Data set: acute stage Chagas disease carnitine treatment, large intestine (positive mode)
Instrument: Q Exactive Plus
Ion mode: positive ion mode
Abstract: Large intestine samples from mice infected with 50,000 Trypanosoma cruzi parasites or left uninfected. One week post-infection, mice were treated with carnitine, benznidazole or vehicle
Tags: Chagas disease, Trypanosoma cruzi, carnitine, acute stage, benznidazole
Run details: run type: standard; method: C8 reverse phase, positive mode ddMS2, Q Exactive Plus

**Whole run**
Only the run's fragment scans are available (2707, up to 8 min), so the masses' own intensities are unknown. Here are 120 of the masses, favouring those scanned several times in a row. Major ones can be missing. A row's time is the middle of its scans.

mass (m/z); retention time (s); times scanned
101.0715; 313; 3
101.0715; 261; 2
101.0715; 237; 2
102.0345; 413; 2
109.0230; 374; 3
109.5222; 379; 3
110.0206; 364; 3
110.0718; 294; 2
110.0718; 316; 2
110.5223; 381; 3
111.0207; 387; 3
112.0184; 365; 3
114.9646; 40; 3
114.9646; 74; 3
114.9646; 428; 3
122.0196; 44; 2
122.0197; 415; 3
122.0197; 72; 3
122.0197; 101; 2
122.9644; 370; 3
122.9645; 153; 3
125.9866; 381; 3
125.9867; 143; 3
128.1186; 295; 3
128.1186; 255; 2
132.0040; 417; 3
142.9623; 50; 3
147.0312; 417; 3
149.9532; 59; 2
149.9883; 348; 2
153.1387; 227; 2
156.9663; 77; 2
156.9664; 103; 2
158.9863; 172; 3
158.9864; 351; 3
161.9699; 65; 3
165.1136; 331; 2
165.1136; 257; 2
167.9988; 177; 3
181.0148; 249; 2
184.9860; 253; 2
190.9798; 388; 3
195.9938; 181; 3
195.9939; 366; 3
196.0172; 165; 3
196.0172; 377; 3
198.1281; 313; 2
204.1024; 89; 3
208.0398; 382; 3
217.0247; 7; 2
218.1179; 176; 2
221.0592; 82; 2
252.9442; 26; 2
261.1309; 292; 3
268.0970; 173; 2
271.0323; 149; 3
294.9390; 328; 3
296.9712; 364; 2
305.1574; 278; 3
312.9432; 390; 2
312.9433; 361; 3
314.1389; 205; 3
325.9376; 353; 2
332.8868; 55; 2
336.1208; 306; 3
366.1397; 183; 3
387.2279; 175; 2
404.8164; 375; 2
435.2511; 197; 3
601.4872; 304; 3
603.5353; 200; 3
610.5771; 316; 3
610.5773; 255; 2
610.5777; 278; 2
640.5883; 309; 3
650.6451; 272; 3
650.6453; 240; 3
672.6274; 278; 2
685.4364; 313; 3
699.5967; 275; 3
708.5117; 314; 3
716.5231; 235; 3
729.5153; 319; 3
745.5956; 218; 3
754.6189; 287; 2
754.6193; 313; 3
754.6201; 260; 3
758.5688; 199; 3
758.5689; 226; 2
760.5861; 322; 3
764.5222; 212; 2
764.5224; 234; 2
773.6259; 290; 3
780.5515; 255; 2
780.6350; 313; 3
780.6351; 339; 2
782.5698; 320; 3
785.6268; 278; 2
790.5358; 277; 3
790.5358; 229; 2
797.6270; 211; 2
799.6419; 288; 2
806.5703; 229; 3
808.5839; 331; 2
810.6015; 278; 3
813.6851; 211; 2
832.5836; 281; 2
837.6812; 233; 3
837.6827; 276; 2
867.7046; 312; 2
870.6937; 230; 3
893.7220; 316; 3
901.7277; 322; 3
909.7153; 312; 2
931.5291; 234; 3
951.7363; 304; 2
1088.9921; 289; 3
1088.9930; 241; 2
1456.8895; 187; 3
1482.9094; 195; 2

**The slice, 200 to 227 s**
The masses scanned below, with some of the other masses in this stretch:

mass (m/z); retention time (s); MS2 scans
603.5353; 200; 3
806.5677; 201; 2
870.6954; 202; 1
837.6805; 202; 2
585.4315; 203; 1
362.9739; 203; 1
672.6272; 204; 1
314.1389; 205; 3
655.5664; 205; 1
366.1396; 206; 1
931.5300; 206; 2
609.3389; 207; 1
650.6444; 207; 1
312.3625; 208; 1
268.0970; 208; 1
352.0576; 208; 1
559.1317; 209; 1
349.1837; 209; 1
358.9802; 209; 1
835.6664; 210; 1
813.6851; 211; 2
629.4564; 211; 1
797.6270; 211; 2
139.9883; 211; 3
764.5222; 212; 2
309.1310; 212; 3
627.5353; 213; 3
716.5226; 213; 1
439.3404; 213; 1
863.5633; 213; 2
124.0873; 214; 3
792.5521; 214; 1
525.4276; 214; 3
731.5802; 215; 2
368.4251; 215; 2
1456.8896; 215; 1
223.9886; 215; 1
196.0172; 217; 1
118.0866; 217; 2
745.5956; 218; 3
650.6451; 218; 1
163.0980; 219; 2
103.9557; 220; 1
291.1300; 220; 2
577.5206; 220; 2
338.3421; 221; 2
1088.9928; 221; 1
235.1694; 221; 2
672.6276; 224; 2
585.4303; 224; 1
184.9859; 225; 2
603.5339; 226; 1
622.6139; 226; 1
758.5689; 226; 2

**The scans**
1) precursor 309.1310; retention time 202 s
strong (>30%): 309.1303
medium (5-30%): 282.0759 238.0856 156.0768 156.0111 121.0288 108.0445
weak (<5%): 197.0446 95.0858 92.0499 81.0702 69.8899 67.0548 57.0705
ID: Ion formula probably C14H22NaO6+. The call may need more than this one scan.

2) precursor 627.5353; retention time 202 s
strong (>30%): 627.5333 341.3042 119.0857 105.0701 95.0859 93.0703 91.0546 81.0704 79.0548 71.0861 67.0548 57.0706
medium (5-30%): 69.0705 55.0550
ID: Ion formula probably C41H71O4+.
Assigned peaks:
55.0550 = C4H7+
57.0706 = C4H9+
67.0548 = C5H7+
69.0705 = C5H9+
71.0861 = C5H11+
79.0548 = C6H7+
81.0704 = C6H9+
91.0546 = C7H7+
93.0703 = C7H9+
95.0859 = C7H11+
105.0701 = C8H9+
119.0857 = C9H11+
627.5333 = C41H71O4+ (precursor)

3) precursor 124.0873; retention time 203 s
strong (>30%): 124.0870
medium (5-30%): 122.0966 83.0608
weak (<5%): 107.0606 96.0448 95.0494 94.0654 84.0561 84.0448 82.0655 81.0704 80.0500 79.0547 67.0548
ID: Composition C6H10N3+; not identified further.

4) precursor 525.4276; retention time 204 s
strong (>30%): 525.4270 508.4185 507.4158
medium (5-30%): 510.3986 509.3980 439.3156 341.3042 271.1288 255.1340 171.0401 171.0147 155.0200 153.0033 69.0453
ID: Small ions: 171.0401 C6H7N2O4+, 69.0453 C3H5N2+.

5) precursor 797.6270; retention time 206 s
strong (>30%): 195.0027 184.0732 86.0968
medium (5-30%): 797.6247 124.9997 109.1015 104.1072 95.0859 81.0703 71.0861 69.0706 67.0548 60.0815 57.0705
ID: Small ions: 109.1015 C8H13+, 104.1072 C5H14NO+, 95.0859 C7H11+, 86.0968 C5H12N+, 81.0703 C6H9+, 71.0861 C5H11+, 67.0548 C5H7+, 57.0705 C4H9+.

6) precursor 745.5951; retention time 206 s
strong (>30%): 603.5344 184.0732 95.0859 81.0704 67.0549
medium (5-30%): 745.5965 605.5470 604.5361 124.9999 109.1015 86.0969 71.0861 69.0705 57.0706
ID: Small ions: 109.1015 C8H13+, 95.0859 C7H11+, 86.0969 C5H12N+, 81.0704 C6H9+, 71.0861 C5H11+, 69.0705 C5H9+, 67.0549 C5H7+.

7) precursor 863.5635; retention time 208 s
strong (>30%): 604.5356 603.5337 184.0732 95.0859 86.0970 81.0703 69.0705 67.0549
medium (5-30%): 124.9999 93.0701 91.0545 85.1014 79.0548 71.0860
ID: Small ions: 95.0859 C7H11+, 93.0701 C7H9+, 91.0545 C7H7+, 86.0970 C5H12N+, 85.1014 C6H13+, 81.0703 C6H9+, 79.0548 C6H7+, 71.0860 C5H11+, 69.0705 C5H9+, 67.0549 C5H7+. Possible markers: 91.0545 (benzyl or tropylium).

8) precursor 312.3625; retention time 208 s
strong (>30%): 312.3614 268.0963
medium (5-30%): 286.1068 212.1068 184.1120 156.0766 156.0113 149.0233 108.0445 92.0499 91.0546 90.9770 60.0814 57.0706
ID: Composition C21H46N+; not identified further. A better scan would help confirm this. Much of the strong signal is not assigned to this ion.

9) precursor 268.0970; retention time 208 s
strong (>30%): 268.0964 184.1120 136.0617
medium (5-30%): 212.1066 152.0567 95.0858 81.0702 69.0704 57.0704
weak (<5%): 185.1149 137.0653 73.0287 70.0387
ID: Ion formula probably C16H14NO3+. Possibly formed in the source.

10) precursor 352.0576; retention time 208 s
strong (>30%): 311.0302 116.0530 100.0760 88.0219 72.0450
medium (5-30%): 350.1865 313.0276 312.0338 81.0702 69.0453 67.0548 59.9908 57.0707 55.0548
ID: Formula candidates: C15H12F2N3O3S+, score 0.66; C18H14N3OS2+, score 0.31. Assuming C15H12F2N3O3S+: assigned ions: 311.0302 C13H9F2N2O3S+, 88.0219 C3H6NS+, 81.0702 C6H9+, 72.0450 C3H6NO+, 69.0453 C3H5N2+, 67.0548 C5H7+, 59.9908 CH2NS+, 55.0548 C4H7+.

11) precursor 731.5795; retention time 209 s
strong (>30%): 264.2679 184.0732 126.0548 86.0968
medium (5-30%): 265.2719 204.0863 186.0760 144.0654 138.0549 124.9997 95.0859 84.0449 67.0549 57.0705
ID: Small ions: 144.0654 C6H10NO3+, 138.0549 C7H8NO2+, 126.0548 C6H8NO2+, 95.0859 C7H11+, 86.0968 C5H12N+, 84.0449 C4H6NO+, 67.0549 C5H7+, 57.0705 C4H9+. Possible markers: 84.0449 (glutamate or glutamine fragment).

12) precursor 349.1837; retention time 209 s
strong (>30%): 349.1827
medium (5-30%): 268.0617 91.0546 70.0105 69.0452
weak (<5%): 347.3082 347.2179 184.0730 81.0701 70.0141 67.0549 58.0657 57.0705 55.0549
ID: Small ions: 91.0546 C7H7+, 81.0701 C6H9+, 69.0452 C3H5N2+, 67.0549 C5H7+, 58.0657 C3H8N+, 57.0705 C4H9+. Possible markers: 91.0546 (benzyl or tropylium).

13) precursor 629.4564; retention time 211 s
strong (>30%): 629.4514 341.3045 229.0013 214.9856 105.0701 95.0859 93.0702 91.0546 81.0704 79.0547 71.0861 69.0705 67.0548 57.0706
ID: Small ions: 105.0701 C8H9+, 95.0859 C7H11+, 93.0702 C7H9+, 91.0546 C7H7+, 81.0704 C6H9+, 79.0547 C6H7+, 71.0861 C5H11+, 69.0705 C5H9+, 67.0548 C5H7+. Possible markers: 91.0546 (benzyl or tropylium).

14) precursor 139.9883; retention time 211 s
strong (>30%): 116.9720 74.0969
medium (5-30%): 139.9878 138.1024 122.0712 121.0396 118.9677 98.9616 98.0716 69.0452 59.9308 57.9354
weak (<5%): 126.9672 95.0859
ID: Reads as inorganic or metal-containing ion.

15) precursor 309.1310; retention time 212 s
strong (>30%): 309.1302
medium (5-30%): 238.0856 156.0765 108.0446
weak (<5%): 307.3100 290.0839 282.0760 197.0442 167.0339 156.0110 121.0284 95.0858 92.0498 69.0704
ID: Ion formula probably C14H22NaO6+. The call may need more than this one scan.

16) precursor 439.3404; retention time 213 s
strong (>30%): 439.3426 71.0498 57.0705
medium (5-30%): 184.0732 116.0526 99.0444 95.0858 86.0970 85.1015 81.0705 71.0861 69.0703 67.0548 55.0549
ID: Small ions: 99.0444 C5H7O2+, 95.0858 C7H11+, 86.0970 C5H12N+, 85.1015 C6H13+, 81.0705 C6H9+, 71.0861 C5H11+, 71.0498 C4H7O+, 69.0703 C5H9+, 67.0548 C5H7+, 57.0705 C4H9+, 55.0549 C4H7+.

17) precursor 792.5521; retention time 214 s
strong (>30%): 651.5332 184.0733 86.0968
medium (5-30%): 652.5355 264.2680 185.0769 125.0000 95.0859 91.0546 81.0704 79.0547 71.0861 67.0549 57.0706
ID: Ion formula probably C45H79NO8P+. Likely class: Glycerophospholipids.
Assigned peaks:
57.0706 = C4H9+
67.0549 = C5H7+
71.0861 = C5H11+
79.0547 = C6H7+
81.0704 = C6H9+
86.0968 = C5H12N+
91.0546 = C7H7+
95.0859 = C7H11+
125.0000 = C2H6O4P+
184.0733 = C5H15NO4P+

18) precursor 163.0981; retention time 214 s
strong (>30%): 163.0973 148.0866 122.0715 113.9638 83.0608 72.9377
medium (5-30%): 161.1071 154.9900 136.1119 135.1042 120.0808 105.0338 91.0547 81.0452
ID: Ion formula probably C8H11N4+.

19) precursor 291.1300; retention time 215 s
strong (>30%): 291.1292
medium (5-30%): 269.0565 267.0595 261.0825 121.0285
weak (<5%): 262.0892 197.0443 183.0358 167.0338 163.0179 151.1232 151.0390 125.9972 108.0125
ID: Reads as calcium adduct ion (CaC10H25N3O2S+).

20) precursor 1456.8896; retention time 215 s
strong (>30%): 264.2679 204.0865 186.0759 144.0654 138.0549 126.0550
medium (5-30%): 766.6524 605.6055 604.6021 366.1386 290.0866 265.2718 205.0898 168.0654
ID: Tentatively CCCCCCCCCCCCCC=CC(O)C(COC1OC(CO)C(OC2OC(CO)C(OC3OC(CO)C(O)C(O)C3NC(C)=O)C(OC3(C(=O)O)CC(O)C(NC(=O)CO)C(C(O)C(O)CO)O3)C2O)C(O)C1O)NC(=O)CCCCCCCCCCCCCCCCCCCCC or a related isomer (C71H129N3O27, [M+H]+).
Chance of each structure for C71H129N3O27 [M+H]+:
44% CCCCCCCCCCCCCC=CC(O)C(COC1OC(CO)C(OC2OC(CO)C(OC3OC(CO)C(O)C(O)C3NC(C)=O)C(OC3(C(=O)O)CC(O)C(NC(=O)CO)C(C(O)C(O)CO)O3)C2O)C(O)C1O)NC(=O)CCCCCCCCCCCCCCCCCCCCC
56% none of these
Assigned peaks:
126.0550 = C6H8NO2+
138.0549 = C7H8NO2+
144.0654 = C6H10NO3+
168.0654 = C8H10NO3+
186.0759 = C8H12NO4+
204.0865 = C8H14NO5+
290.0866 = C11H16NO8+

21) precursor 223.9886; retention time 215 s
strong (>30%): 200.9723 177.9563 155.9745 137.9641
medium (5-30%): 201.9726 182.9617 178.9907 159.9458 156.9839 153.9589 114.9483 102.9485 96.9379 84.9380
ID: Reads as inorganic or metal-containing ion.

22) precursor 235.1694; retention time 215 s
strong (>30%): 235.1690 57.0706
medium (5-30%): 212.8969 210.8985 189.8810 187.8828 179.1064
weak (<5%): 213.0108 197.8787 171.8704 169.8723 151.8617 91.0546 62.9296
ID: Likely formula C15H22O2 ([M+H]+, ion C15H23O2+).

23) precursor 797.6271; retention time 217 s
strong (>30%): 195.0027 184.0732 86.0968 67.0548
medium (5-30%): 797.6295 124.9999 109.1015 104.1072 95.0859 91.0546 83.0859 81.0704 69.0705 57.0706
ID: Small ions: 109.1015 C8H13+, 104.1072 C5H14NO+, 95.0859 C7H11+, 91.0546 C7H7+, 86.0968 C5H12N+, 83.0859 C6H11+, 81.0704 C6H9+, 69.0705 C5H9+, 67.0548 C5H7+, 57.0706 C4H9+. Possible markers: 104.1072 (choline).

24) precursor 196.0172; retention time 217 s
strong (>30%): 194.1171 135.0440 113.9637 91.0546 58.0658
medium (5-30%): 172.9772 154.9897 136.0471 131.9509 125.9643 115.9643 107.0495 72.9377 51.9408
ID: Small ions: 107.0495 C7H7O+, 91.0546 C7H7+. Possible markers: 91.0546 (benzyl or tropylium).

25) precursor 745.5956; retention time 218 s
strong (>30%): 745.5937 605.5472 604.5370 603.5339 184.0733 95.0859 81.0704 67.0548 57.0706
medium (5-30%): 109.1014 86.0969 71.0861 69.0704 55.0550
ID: Small ions: 109.1014 C8H13+, 95.0859 C7H11+, 86.0969 C5H12N+, 81.0704 C6H9+, 71.0861 C5H11+, 69.0704 C5H9+, 67.0548 C5H7+.

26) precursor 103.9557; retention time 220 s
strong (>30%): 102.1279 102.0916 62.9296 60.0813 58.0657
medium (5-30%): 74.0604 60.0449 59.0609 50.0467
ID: Not annotated.

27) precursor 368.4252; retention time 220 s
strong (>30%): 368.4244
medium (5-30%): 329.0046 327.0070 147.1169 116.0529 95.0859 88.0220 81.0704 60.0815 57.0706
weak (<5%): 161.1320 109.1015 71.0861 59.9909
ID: Likely formula C25H54N ([M]+, ion C25H54N+).

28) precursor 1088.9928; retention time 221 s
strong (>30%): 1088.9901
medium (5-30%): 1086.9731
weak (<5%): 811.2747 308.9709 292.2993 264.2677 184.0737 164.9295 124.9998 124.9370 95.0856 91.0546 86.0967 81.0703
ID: Small ions: 91.0546 C7H7+, 86.0967 C5H12N+, 81.0703 C6H9+.

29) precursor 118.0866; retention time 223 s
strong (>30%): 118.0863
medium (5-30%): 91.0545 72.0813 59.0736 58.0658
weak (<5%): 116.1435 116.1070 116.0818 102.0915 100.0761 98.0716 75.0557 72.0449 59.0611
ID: Composition C5H12NO2+; not identified further.
Assigned peaks:
58.0658 = C3H8N+ (loss of C2H4O2)
72.0449 = C3H6NO+ (loss of C2H6O)
72.0813 = C4H10N+ (loss of CH2O2)
100.0761 = C5H10NO+ (loss of H2O)

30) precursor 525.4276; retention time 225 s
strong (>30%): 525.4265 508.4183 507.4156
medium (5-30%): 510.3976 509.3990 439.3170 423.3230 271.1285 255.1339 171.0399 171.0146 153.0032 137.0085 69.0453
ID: Small ions: 171.0399 C6H7N2O4+, 69.0453 C3H5N2+.

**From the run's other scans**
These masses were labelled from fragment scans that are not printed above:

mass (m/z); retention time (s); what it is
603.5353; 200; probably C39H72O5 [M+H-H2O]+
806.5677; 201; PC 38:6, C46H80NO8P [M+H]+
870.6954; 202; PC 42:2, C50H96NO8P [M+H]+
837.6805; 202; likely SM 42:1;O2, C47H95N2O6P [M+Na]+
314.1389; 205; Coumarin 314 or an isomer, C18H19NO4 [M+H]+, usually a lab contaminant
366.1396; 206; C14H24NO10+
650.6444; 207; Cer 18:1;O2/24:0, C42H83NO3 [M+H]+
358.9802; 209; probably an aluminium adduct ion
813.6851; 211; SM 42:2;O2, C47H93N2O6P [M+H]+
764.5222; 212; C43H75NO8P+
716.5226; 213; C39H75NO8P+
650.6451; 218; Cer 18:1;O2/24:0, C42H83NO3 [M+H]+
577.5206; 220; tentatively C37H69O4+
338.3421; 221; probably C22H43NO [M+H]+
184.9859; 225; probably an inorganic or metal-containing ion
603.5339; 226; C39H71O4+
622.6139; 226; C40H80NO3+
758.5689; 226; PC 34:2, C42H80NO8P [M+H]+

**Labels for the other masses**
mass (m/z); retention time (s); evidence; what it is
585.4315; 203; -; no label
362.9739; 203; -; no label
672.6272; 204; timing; probably [M+Na]+ of the molecule that gives 650.6444 (Cer 18:1;O2/24:0)
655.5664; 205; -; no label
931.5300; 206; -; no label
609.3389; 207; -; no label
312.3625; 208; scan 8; probably C21H46N+ (the spectrum may be mixed)
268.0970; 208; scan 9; tentatively C16H14NO3+
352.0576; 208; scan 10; no label
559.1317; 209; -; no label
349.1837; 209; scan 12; no label
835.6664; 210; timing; probably [M+Na]+ of the molecule that gives 813.6851 (SM 42:2;O2)
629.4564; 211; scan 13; no label
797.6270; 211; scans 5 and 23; no label
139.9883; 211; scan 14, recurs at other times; probably an inorganic or metal-containing ion (perhaps background, or a peak's tail)
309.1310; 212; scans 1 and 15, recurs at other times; tentatively C14H22NaO6+ (perhaps background, or a peak's tail)
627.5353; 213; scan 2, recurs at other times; tentatively C41H71O4+ (perhaps background, or a peak's tail)
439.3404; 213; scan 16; no label
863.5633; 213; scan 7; no label
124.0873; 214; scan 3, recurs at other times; probably C6H10N3+ (perhaps background, or a peak's tail)
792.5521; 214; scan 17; tentatively C45H79NO8P+
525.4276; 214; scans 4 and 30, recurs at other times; no label (perhaps background, or a peak's tail)
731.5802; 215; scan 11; no label
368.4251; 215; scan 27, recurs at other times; probably C25H54N [M]+ (perhaps background, or a peak's tail)
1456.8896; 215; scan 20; tentatively CCCCCCCCCCCCCC=CC(O)C(COC1OC(CO)C(OC2OC(CO)C(OC3OC(CO)C(O)C(O)C3NC(C)=O)C(OC3(C(=O)O)CC(O)C(NC(=O)CO)C(C(O)C(O)CO)O3)C2O)C(O)C1O)NC(=O)CCCCCCCCCCCCCCCCCCCCC or an isomer, C71H129N3O27 [M+H]+
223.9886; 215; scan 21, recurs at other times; probably an inorganic or metal-containing ion (perhaps background, or a peak's tail)
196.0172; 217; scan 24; no label
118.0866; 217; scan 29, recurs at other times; C5H12NO2+ (perhaps background, or a peak's tail)
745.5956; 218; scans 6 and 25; no label
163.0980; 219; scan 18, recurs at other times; tentatively C8H11N4+ (perhaps background, or a peak's tail)
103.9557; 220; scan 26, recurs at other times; no label (perhaps background, or a peak's tail)
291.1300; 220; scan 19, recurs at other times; probably a calcium adduct ion (perhaps background, or a peak's tail)
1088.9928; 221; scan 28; no label
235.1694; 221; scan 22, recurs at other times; probably C15H22O2 [M+H]+ (perhaps background, or a peak's tail)
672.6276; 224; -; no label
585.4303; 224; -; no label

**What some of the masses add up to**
- At 207 s, 2 masses probably come from one molecule, Cer 18:1;O2/24:0 (C42H83NO3): 650.6444 [M+H]+ and 672.6272 [M+Na]+.
- At 211 s, 2 masses probably come from one molecule, SM 42:2;O2 (C47H93N2O6P): 813.6851 [M+H]+ and 835.6664 [M+Na]+.